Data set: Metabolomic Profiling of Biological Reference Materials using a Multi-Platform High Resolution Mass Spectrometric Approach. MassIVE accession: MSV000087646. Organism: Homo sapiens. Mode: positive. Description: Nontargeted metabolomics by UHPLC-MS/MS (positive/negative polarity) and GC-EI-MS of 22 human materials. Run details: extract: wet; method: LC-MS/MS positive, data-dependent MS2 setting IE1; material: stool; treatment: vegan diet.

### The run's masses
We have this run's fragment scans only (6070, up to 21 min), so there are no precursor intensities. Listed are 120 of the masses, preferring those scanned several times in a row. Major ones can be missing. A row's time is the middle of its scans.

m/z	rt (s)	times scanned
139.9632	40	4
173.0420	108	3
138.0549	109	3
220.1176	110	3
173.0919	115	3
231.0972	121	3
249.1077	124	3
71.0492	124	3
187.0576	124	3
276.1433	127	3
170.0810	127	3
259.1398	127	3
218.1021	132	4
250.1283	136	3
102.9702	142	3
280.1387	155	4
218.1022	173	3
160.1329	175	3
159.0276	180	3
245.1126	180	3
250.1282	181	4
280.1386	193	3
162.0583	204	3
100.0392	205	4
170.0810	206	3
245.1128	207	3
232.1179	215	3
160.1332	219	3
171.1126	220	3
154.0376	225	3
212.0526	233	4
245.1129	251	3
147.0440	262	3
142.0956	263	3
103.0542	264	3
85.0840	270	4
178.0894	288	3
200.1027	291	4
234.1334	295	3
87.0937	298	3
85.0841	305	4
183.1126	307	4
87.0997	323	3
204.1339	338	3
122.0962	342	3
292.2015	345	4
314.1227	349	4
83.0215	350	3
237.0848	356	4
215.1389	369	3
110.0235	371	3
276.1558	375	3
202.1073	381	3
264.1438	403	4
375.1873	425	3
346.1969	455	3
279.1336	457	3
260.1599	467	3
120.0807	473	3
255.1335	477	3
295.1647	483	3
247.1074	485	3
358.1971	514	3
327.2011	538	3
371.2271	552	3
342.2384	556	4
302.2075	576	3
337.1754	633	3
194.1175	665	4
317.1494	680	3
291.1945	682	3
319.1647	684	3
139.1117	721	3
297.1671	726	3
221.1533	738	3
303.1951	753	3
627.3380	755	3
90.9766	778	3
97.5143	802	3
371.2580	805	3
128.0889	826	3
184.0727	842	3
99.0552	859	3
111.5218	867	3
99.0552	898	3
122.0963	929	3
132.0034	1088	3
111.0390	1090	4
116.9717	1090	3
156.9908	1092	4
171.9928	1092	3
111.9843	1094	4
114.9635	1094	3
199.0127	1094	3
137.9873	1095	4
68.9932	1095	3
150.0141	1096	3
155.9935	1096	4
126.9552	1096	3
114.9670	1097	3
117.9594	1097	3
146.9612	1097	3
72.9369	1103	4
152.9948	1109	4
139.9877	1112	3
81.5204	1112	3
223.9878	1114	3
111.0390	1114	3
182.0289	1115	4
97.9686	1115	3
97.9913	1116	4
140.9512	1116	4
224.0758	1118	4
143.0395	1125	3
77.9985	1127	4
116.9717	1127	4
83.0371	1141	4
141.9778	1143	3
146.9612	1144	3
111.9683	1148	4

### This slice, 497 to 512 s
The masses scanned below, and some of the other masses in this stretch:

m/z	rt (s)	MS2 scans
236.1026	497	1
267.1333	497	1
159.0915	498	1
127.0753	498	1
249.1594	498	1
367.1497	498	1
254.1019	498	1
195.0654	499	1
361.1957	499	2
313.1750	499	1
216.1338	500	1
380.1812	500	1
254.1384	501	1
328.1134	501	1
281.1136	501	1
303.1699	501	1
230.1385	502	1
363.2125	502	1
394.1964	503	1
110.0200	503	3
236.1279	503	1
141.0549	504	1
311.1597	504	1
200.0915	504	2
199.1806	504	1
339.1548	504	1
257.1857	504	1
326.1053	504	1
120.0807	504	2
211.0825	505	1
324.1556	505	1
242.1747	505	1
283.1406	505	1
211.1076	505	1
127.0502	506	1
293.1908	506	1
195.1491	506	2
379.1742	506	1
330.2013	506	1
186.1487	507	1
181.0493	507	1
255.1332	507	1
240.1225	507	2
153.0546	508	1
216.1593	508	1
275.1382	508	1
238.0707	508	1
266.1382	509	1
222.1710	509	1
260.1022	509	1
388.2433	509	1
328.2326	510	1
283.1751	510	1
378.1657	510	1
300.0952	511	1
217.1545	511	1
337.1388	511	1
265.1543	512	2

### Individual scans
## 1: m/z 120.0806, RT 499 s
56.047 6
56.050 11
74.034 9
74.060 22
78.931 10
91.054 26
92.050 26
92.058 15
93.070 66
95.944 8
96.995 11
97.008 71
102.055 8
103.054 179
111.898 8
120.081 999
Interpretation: The ion is C8H10N+.
Peak formulas, by exact mass:
- 56.050 = C3H6N+ (loss of C5H4)
- 91.054 = C7H7+ (loss of CH3N)
- 92.050 = C6H6N+ (loss of C2H4)
- 93.070 = C7H9+ (loss of HCN)
- 103.054 = C8H7+ (loss of NH3)
- 120.081 = C8H10N+ (precursor)

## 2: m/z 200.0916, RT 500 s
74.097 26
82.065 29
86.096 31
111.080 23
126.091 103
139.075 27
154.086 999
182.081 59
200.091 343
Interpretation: The ion is C9H14NO4+. Class: Carboxylic acids and derivatives.
Peak formulas, by exact mass:
- 126.091 = C7H12NO+ (loss of C2H2O3)
- 154.086 = C8H12NO2+ (loss of CH2O2)
- 182.081 = C9H12NO3+ (loss of H2O)
- 200.091 = C9H14NO4+ (precursor)

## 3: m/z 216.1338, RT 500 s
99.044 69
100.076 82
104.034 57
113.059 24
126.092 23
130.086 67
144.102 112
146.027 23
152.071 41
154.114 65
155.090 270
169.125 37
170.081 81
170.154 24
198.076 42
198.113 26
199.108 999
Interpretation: Ion C9H18N3O3+; neutral C9H17N3O3, RDBE 3; structure open.
Peak formulas, by exact mass:
- 99.044 = C5H7O2+
- 100.076 = C5H10NO+
- 104.034 = C3H6NO3+
- 130.086 = C6H12NO2+ (loss of C3H6N2O)
- 144.102 = C7H14NO2+ (loss of C2H4N2O)
- 152.071 = C8H10NO2+
- 170.081 = C8H12NO3+ (loss of CH6N2)
- 199.108 = C9H15N2O3+ (loss of NH3)

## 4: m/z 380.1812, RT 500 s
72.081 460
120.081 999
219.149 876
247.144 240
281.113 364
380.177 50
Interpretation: [M+H]+ of C18H25N3O6; a weak lead is Val-Phe-Asp, CC(C)C(N)C(=O)NC(Cc1ccccc1)C(=O)NC(CC(=O)O)C(=O)O or something close to it. Class: Polypeptides.
Peak formulas, by exact mass:
- 72.081 = C4H10N+
- 120.081 = C8H10N+
- 219.149 = C13H19N2O+
- 247.144 = C14H19N2O2+
- 281.113 = C13H17N2O5+ (loss of C5H9NO)

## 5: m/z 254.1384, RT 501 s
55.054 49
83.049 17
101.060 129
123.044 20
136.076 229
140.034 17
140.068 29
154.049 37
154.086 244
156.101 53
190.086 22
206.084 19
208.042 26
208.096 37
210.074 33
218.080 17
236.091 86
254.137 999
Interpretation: Tentative composition C13H20NO4+.
Peak formulas, by exact mass:
- 55.054 = C4H7+
- 83.049 = C5H7O+
- 101.060 = C5H9O2+
- 123.044 = C7H7O2+
- 136.076 = C8H10NO+
- 140.034 = C6H6NO3+
- 154.049 = C7H8NO3+
- 154.086 = C8H12NO2+
- 156.101 = C8H14NO2+ (loss of C5H6O2)
- 190.086 = C11H12NO2+
- 254.137 = C13H20NO4+ (precursor)

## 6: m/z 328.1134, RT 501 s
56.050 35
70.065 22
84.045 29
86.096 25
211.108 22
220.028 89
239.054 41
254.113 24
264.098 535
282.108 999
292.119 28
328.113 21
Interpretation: Formula C13H17N3O7 ([M+H]+), rings plus double bonds: 7. No structure assigned.
Peak formulas, by exact mass:
- 264.098 = C12H14N3O4+ (loss of CH2O2 + H2O)
- 282.108 = C12H16N3O5+ (loss of CH2O2)
- 328.113 = C13H18N3O7+ (precursor)

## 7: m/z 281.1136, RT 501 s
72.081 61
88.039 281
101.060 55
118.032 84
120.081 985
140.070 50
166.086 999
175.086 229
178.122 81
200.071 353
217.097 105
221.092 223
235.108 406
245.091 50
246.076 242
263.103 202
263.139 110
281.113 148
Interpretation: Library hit: Asp-Phe; C13H16N2O5; [M+H]+; NC(CC(=O)O)C(O)=NC(Cc1ccccc1)C(=O)O.
Peak formulas, by exact mass:
- 88.039 = C3H6NO2+
- 120.081 = C8H10N+ phenylalanine immonium
- 166.086 = C9H12NO2+
- 175.086 = C10H11N2O+
- 200.071 = C12H10NO2+
- 217.097 = C12H13N2O2+ (loss of CH2O2 + H2O)
- 221.092 = C11H13N2O3+ (*C(N)C(O)=NC(Cc1ccccc1)C(=O)O)
- 235.108 = C12H15N2O3+ (loss of CH2O2)
- 246.076 = C13H12NO4+ (loss of H2O + NH3)
- 263.103 = C13H15N2O4+ (loss of H2O)
- 281.113 = C13H17N2O5+ (precursor)

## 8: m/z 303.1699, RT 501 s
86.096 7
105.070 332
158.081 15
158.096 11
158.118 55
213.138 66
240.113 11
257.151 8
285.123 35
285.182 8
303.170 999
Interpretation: Tentative composition C17H23N2O3+.
Peak formulas, by exact mass:
- 105.070 = C8H9+
- 158.081 = C7H12NO3+
- 158.118 = C8H16NO2+
- 213.138 = C14H17N2+ (loss of C3H6O3)
- 303.170 = C17H23N2O3+ (precursor)

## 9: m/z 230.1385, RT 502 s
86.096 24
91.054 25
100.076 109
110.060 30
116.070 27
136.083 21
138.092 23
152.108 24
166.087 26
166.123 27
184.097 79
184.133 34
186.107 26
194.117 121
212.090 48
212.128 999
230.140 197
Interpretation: Likely formula C11H19NO4 ([M+H]+, ion C11H20NO4+).
Peak formulas, by exact mass:
- 100.076 = C5H10NO+
- 184.097 = C9H14NO3+ (loss of C2H6O)
- 194.117 = C11H16NO2+ (loss of 2 H2O)
- 212.128 = C11H18NO3+ (loss of H2O)
- 230.140 = C11H20NO4+ (precursor)

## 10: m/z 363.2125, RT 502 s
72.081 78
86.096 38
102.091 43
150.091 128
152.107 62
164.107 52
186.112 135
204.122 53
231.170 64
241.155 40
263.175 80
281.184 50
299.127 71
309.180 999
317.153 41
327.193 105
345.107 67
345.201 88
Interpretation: Likely formula C16H30N2O7 ([M+H]+, ion C16H31N2O7+).
Peak formulas, by exact mass:
- 72.081 = C4H10N+
- 102.091 = C5H12NO+
- 150.091 = C9H12NO+
- 152.107 = C9H14NO+
- 164.107 = C10H14NO+
- 186.112 = C9H16NO3+
- 204.122 = C9H18NO4+
- 231.170 = C11H23N2O3+
- 263.175 = C15H23N2O2+
- 309.180 = C16H25N2O4+ (loss of 3 H2O)
- 345.201 = C16H29N2O6+ (loss of H2O)

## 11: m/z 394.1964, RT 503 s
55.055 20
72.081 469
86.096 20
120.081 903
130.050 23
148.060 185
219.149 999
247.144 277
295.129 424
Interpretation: Likely formula C19H27N3O6 ([M+H]+, ion C19H28N3O6+).
Ranked candidates for C19H27N3O6 [M+H]+:
- Phe-Val-Glu, CC(C)C(NC(=O)C(N)Cc1ccccc1)C(=O)NC(CCC(=O)O)C(=O)O, p=23%
- Val-Phe-Glu, CC(C)C(N)C(=O)NC(Cc1ccccc1)C(=O)NC(CCC(=O)O)C(=O)O, p=5%
- other, p=72%
Peak formulas, by exact mass:
- 72.081 = C4H10N+
- 120.081 = C8H10N+
- 148.060 = C5H10NO4+
- 219.149 = C13H19N2O+
- 247.144 = C14H19N2O2+
- 295.129 = C14H19N2O5+ (loss of C5H9NO)

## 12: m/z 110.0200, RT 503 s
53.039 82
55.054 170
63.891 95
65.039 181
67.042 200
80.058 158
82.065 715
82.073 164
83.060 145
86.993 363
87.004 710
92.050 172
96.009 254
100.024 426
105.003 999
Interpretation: Likely inorganic or metal-containing ion. This scan alone may not settle the call.

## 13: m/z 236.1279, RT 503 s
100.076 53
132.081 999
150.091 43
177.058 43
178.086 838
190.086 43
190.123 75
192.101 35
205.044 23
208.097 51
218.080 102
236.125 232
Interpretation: Likely formula C13H17NO3 ([M+H]+, ion C13H18NO3+). Class: Carboxylic acids and derivatives.
Ranked candidates for C13H17NO3 [M+H]+:
- 2-(3-oxobutylamino)-3-phenylpropanoic acid, CC(=O)CCNC(Cc1ccccc1)C(=O)O, p=50%
- other, p=50%
Peak formulas, by exact mass:
- 100.076 = C5H10NO+
- 132.081 = C9H10N+
- 150.091 = C9H12NO+ (loss of C4H6O2)
- 178.086 = C10H12NO2+ (loss of C3H6O)
- 190.086 = C11H12NO2+ (loss of C2H6O)
- 190.123 = C12H16NO+ (loss of CH2O2)
- 208.097 = C11H14NO3+ (loss of C2H4)

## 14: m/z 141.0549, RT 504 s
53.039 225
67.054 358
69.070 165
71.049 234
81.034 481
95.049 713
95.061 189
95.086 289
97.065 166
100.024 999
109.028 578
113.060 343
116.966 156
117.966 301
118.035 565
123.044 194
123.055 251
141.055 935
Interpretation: Neutral losses: CH4O to 109.028, CH2O2 to 95.049, C2H4O2 to 81.034, C2H2O3 to 67.054. Small ions: 123.044 C7H7O2+, 113.060 C6H9O2+, 109.028 C6H5O2+, 97.065 C6H9O+, 95.061 C5H7N2+, 95.049 C6H7O+, 81.034 C5H5O+, 71.049 C4H7O+, 69.070 C5H9+, 67.054 C5H7+, 53.039 C4H5+. No formula scored well. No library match.

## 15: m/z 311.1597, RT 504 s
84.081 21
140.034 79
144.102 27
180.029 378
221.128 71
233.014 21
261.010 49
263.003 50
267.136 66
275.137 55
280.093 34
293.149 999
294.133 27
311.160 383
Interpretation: Likely formula C15H22N2O5 ([M+H]+, ion C15H23N2O5+).
Peak formulas, by exact mass:
- 140.034 = C6H6NO3+
- 180.029 = C8H6NO4+
- 221.128 = C12H17N2O2+ (loss of C3H6O3)
- 293.149 = C15H21N2O4+ (loss of H2O)
- 311.160 = C15H23N2O5+ (precursor)

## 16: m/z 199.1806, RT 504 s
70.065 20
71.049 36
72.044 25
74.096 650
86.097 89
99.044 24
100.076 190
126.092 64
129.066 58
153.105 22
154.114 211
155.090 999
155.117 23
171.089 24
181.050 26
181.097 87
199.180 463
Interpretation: Tentative composition C11H23N2O+. This scan alone may not settle the call.

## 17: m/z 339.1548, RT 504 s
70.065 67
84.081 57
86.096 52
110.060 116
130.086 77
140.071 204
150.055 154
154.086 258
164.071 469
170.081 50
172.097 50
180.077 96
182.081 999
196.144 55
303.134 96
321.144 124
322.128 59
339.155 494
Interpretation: The ion is C16H23N2O6+.
Peak formulas, by exact mass:
- 70.065 = C4H8N+
- 84.081 = C5H10N+
- 86.096 = C5H12N+
- 110.060 = C6H8NO+
- 130.086 = C6H12NO2+
- 140.071 = C7H10NO2+
- 150.055 = C8H8NO2+
- 154.086 = C8H12NO2+
- 164.071 = C9H10NO2+
- 170.081 = C8H12NO3+
- 172.097 = C8H14NO3+
- 182.081 = C9H12NO3+
- 303.134 = C16H19N2O4+ (loss of 2 H2O)
- 321.144 = C16H21N2O5+ (loss of H2O)
- 322.128 = C16H20NO6+ (loss of NH3)
- 339.155 = C16H23N2O6+ (precursor)

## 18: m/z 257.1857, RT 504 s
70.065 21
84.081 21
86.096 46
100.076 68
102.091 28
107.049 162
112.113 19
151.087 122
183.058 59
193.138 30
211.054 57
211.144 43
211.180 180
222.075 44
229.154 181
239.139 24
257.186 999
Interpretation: The ion is C13H25N2O3+.
Peak formulas, by exact mass:
- 70.065 = C4H8N+
- 84.081 = C5H10N+
- 86.096 = C5H12N+
- 100.076 = C5H10NO+
- 102.091 = C5H12NO+
- 107.049 = C7H7O+
- 112.113 = C7H14N+
- 211.144 = C11H19N2O2+ (loss of C2H6O)
- 211.180 = C12H23N2O+ (loss of CH2O2)
- 229.154 = C11H21N2O3+ (loss of C2H4)
- 257.186 = C13H25N2O3+ (precursor)

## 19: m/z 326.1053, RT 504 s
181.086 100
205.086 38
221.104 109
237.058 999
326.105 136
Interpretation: Tentative composition C15H20NO5S+.
Peak formulas, by exact mass:
- 181.086 = C10H13O3+
- 221.104 = C12H15NO3+•
- 237.058 = C12H13O3S+ (loss of C3H7NO2)
- 326.105 = C15H20NO5S+ (precursor)

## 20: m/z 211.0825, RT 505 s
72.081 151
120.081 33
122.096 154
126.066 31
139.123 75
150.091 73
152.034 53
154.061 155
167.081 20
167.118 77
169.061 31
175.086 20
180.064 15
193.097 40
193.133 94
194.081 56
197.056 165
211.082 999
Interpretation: The ion is C8H11N4O3+. This scan alone may not settle the call.

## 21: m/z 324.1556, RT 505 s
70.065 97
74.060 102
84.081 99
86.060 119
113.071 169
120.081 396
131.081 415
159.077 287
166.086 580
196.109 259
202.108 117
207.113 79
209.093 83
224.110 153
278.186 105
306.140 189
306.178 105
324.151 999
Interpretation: Small ions: 159.077 C6H11N2O3+, 131.081 C5H11N2O2+, 120.081 C8H10N+, 113.071 C5H9N2O+, 86.060 C4H8NO+, 84.081 C5H10N+, 74.060 C3H8NO+, 70.065 C4H8N+. Commonly read as 120.081 (phenylalanine immonium), 84.081 (lysine or pipecolate immonium), 70.065 (proline immonium), though other structures fit. Ranked ion formulas (unconfirmed): C15H22N3O5+, score 0.10. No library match. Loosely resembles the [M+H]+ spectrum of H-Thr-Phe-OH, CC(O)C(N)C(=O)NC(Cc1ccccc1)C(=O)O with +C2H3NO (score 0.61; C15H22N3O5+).

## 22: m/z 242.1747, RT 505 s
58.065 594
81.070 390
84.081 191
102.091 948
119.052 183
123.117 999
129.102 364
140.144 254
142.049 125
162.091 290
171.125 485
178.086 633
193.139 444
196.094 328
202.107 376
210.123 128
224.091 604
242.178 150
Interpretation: Tentative composition C13H24NO3+.
Ranked candidates for C13H23NO3 [M+H]+:
- CC1(C)CC(OC(=O)C2CC2)CC(C)(C)N1O, p=9%
- CC(=CO)C(=O)OC1CC(C)(C)NC(C)(C)C1, p=3%
- (2,2,6,6-tetramethylpiperidin-4-yl) 3-oxobutanoate, CC(=O)CC(=O)OC1CC(C)(C)NC(C)(C)C1, p=3%
- other, p=85%
Peak formulas, by exact mass:
- 58.065 = C3H8N+
- 81.070 = C6H9+
- 84.081 = C5H10N+
- 102.091 = C5H12NO+
- 123.117 = C9H15+
- 140.144 = C9H18N+
- 142.049 = C6H8NO3+
- 162.091 = C10H12NO+
- 242.178 = C13H24NO3+ (precursor)

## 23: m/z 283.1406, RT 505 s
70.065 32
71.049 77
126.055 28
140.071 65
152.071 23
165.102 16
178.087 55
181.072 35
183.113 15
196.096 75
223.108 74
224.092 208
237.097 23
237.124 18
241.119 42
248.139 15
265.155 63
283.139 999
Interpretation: Ranked ion formulas (unconfirmed): C12H19N4O4+, score 0.58. If right, neutral C12H18N4O4, [M+H]+. If C12H19N4O4+: fragments: 241.119 C11H17N2O4+, 237.097 C10H13N4O3+, 224.092 C11H14NO4+, 223.108 C11H15N2O3+, 196.096 C10H14NO3+, 183.113 C9H15N2O2+, 181.072 C7H9N4O2+, 178.087 C10H12NO2+, 165.102 C9H13N2O+, 152.071 C8H10NO2+, 140.071 C7H10NO2+, 126.055 C6H8NO2+, 71.049 C4H7O+, 70.065 C4H8N+. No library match.

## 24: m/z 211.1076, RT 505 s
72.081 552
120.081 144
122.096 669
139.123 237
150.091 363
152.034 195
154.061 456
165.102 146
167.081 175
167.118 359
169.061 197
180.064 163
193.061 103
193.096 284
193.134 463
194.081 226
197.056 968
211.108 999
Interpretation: Likely formula C10H14N2O3 ([M+H]+, ion C10H15N2O3+).
Peak formulas, by exact mass:
- 72.081 = C4H10N+
- 120.081 = C8H10N+ (loss of C2H5NO3)
- 122.096 = C8H12N+ (loss of C2H3NO3)
- 139.123 = C8H15N2+ (loss of C2O3)
- 150.091 = C9H12NO+ (loss of CH3NO2)
- 152.034 = C7H6NO3+ (loss of C3H9N)
- 165.102 = C9H13N2O+ (loss of CH2O2)
- 167.081 = C8H11N2O2+ (loss of C2H4O)
- 167.118 = C9H15N2O+ (loss of CO2)
- 169.061 = C7H9N2O3+ (loss of C3H6)
- 193.096 = C10H13N2O2+ (loss of H2O)
- 194.081 = C10H12NO3+ (loss of NH3)
- 211.108 = C10H15N2O3+ (precursor)

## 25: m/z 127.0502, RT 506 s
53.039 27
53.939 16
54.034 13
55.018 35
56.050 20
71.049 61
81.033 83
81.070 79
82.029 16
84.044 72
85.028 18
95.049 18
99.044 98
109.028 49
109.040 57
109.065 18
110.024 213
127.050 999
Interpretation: Likely Thymine, Cc1cnc(O)nc1O (C5H6N2O2, [M+H]+). Class: Diazines.
Ranked candidates for C5H6N2O2 [M+H]+:
- Thymine, Cc1cnc(O)nc1O, p=88%
- other, p=12%
Peak formulas, by exact mass:
- 53.039 = C4H5+ (loss of CH2N2O2)
- 54.034 = C3H4N+ (loss of C2H3NO2)
- 55.018 = C3H3O+ (loss of C2H4N2O)
- 56.050 = C3H6N+ (loss of C2HNO2)
- 71.049 = C4H7O+ (loss of CN2O)
- 82.029 = C4H4NO+ (loss of CH3NO)
- 84.044 = C4H6NO+ (loss of HNCO)
- 85.028 = C4H5O2+ (loss of CH2N2)
- 109.040 = C5H5N2O+ (loss of H2O)
- 110.024 = C5H4NO2+ (loss of NH3)
- 127.050 = C5H7N2O2+ (precursor)

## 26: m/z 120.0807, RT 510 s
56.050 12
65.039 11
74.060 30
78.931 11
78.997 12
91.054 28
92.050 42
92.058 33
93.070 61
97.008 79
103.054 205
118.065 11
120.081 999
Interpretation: The ion is C8H10N+.
Peak formulas, by exact mass:
- 56.050 = C3H6N+ (loss of C5H4)
- 65.039 = C5H5+ (loss of C3H5N)
- 91.054 = C7H7+ (loss of CH3N)
- 92.050 = C6H6N+ (loss of C2H4)
- 93.070 = C7H9+ (loss of HCN)
- 103.054 = C8H7+ (loss of NH3)
- 120.081 = C8H10N+ (precursor)

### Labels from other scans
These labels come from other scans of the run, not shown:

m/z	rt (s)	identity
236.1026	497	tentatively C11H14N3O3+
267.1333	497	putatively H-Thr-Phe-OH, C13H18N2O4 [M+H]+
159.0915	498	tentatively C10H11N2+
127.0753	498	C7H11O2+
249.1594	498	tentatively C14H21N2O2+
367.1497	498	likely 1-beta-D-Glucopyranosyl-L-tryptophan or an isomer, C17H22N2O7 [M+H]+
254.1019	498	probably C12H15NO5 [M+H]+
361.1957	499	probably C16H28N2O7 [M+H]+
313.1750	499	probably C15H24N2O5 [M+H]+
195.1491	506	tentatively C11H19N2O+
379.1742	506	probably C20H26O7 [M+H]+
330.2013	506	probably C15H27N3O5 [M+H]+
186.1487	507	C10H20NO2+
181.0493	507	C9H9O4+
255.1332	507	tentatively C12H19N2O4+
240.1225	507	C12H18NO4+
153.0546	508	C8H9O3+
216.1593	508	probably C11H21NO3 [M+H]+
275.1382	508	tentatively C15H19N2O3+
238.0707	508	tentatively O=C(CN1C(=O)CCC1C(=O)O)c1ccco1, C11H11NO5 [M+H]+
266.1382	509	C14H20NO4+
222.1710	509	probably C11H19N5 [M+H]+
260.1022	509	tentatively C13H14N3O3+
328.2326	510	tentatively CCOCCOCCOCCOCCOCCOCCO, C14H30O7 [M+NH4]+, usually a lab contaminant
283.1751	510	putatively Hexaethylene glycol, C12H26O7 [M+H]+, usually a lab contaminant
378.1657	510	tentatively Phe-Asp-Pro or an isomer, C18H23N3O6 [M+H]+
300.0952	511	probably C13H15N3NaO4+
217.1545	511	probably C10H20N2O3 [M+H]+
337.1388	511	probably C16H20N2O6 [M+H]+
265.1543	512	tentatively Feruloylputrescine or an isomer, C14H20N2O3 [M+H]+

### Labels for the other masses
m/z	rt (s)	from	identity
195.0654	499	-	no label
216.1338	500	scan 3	C9H18N3O3+
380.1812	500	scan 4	tentatively Val-Phe-Asp or an isomer, C18H25N3O6 [M+H]+
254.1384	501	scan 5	tentatively C13H20NO4+
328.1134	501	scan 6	probably C13H17N3O7 [M+H]+
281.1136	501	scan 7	putatively Asp-Phe, C13H16N2O5 [M+H]+
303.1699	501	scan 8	tentatively C17H23N2O3+
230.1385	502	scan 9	probably C11H19NO4 [M+H]+
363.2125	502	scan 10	probably C16H30N2O7 [M+H]+
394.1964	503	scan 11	probably C19H27N3O6 [M+H]+
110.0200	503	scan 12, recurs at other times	probably an inorganic or metal-containing ion (perhaps background, or a peak's tail)
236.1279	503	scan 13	probably C13H17NO3 [M+H]+
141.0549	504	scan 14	no label
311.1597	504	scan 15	probably C15H22N2O5 [M+H]+
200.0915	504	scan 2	C9H14NO4+
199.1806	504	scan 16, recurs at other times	tentatively C11H23N2O+ (perhaps background, or a peak's tail)
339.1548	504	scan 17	C16H23N2O6+
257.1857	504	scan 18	C13H25N2O3+
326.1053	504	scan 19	tentatively C15H20NO5S+
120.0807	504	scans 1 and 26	C8H10N+
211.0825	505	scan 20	probably C8H11N4O3+
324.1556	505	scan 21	no label
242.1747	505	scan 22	tentatively C13H24NO3+
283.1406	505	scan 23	no label
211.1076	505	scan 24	probably C10H14N2O3 [M+H]+
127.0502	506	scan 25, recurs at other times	likely Thymine, C5H6N2O2 [M+H]+ (perhaps background, or a peak's tail)
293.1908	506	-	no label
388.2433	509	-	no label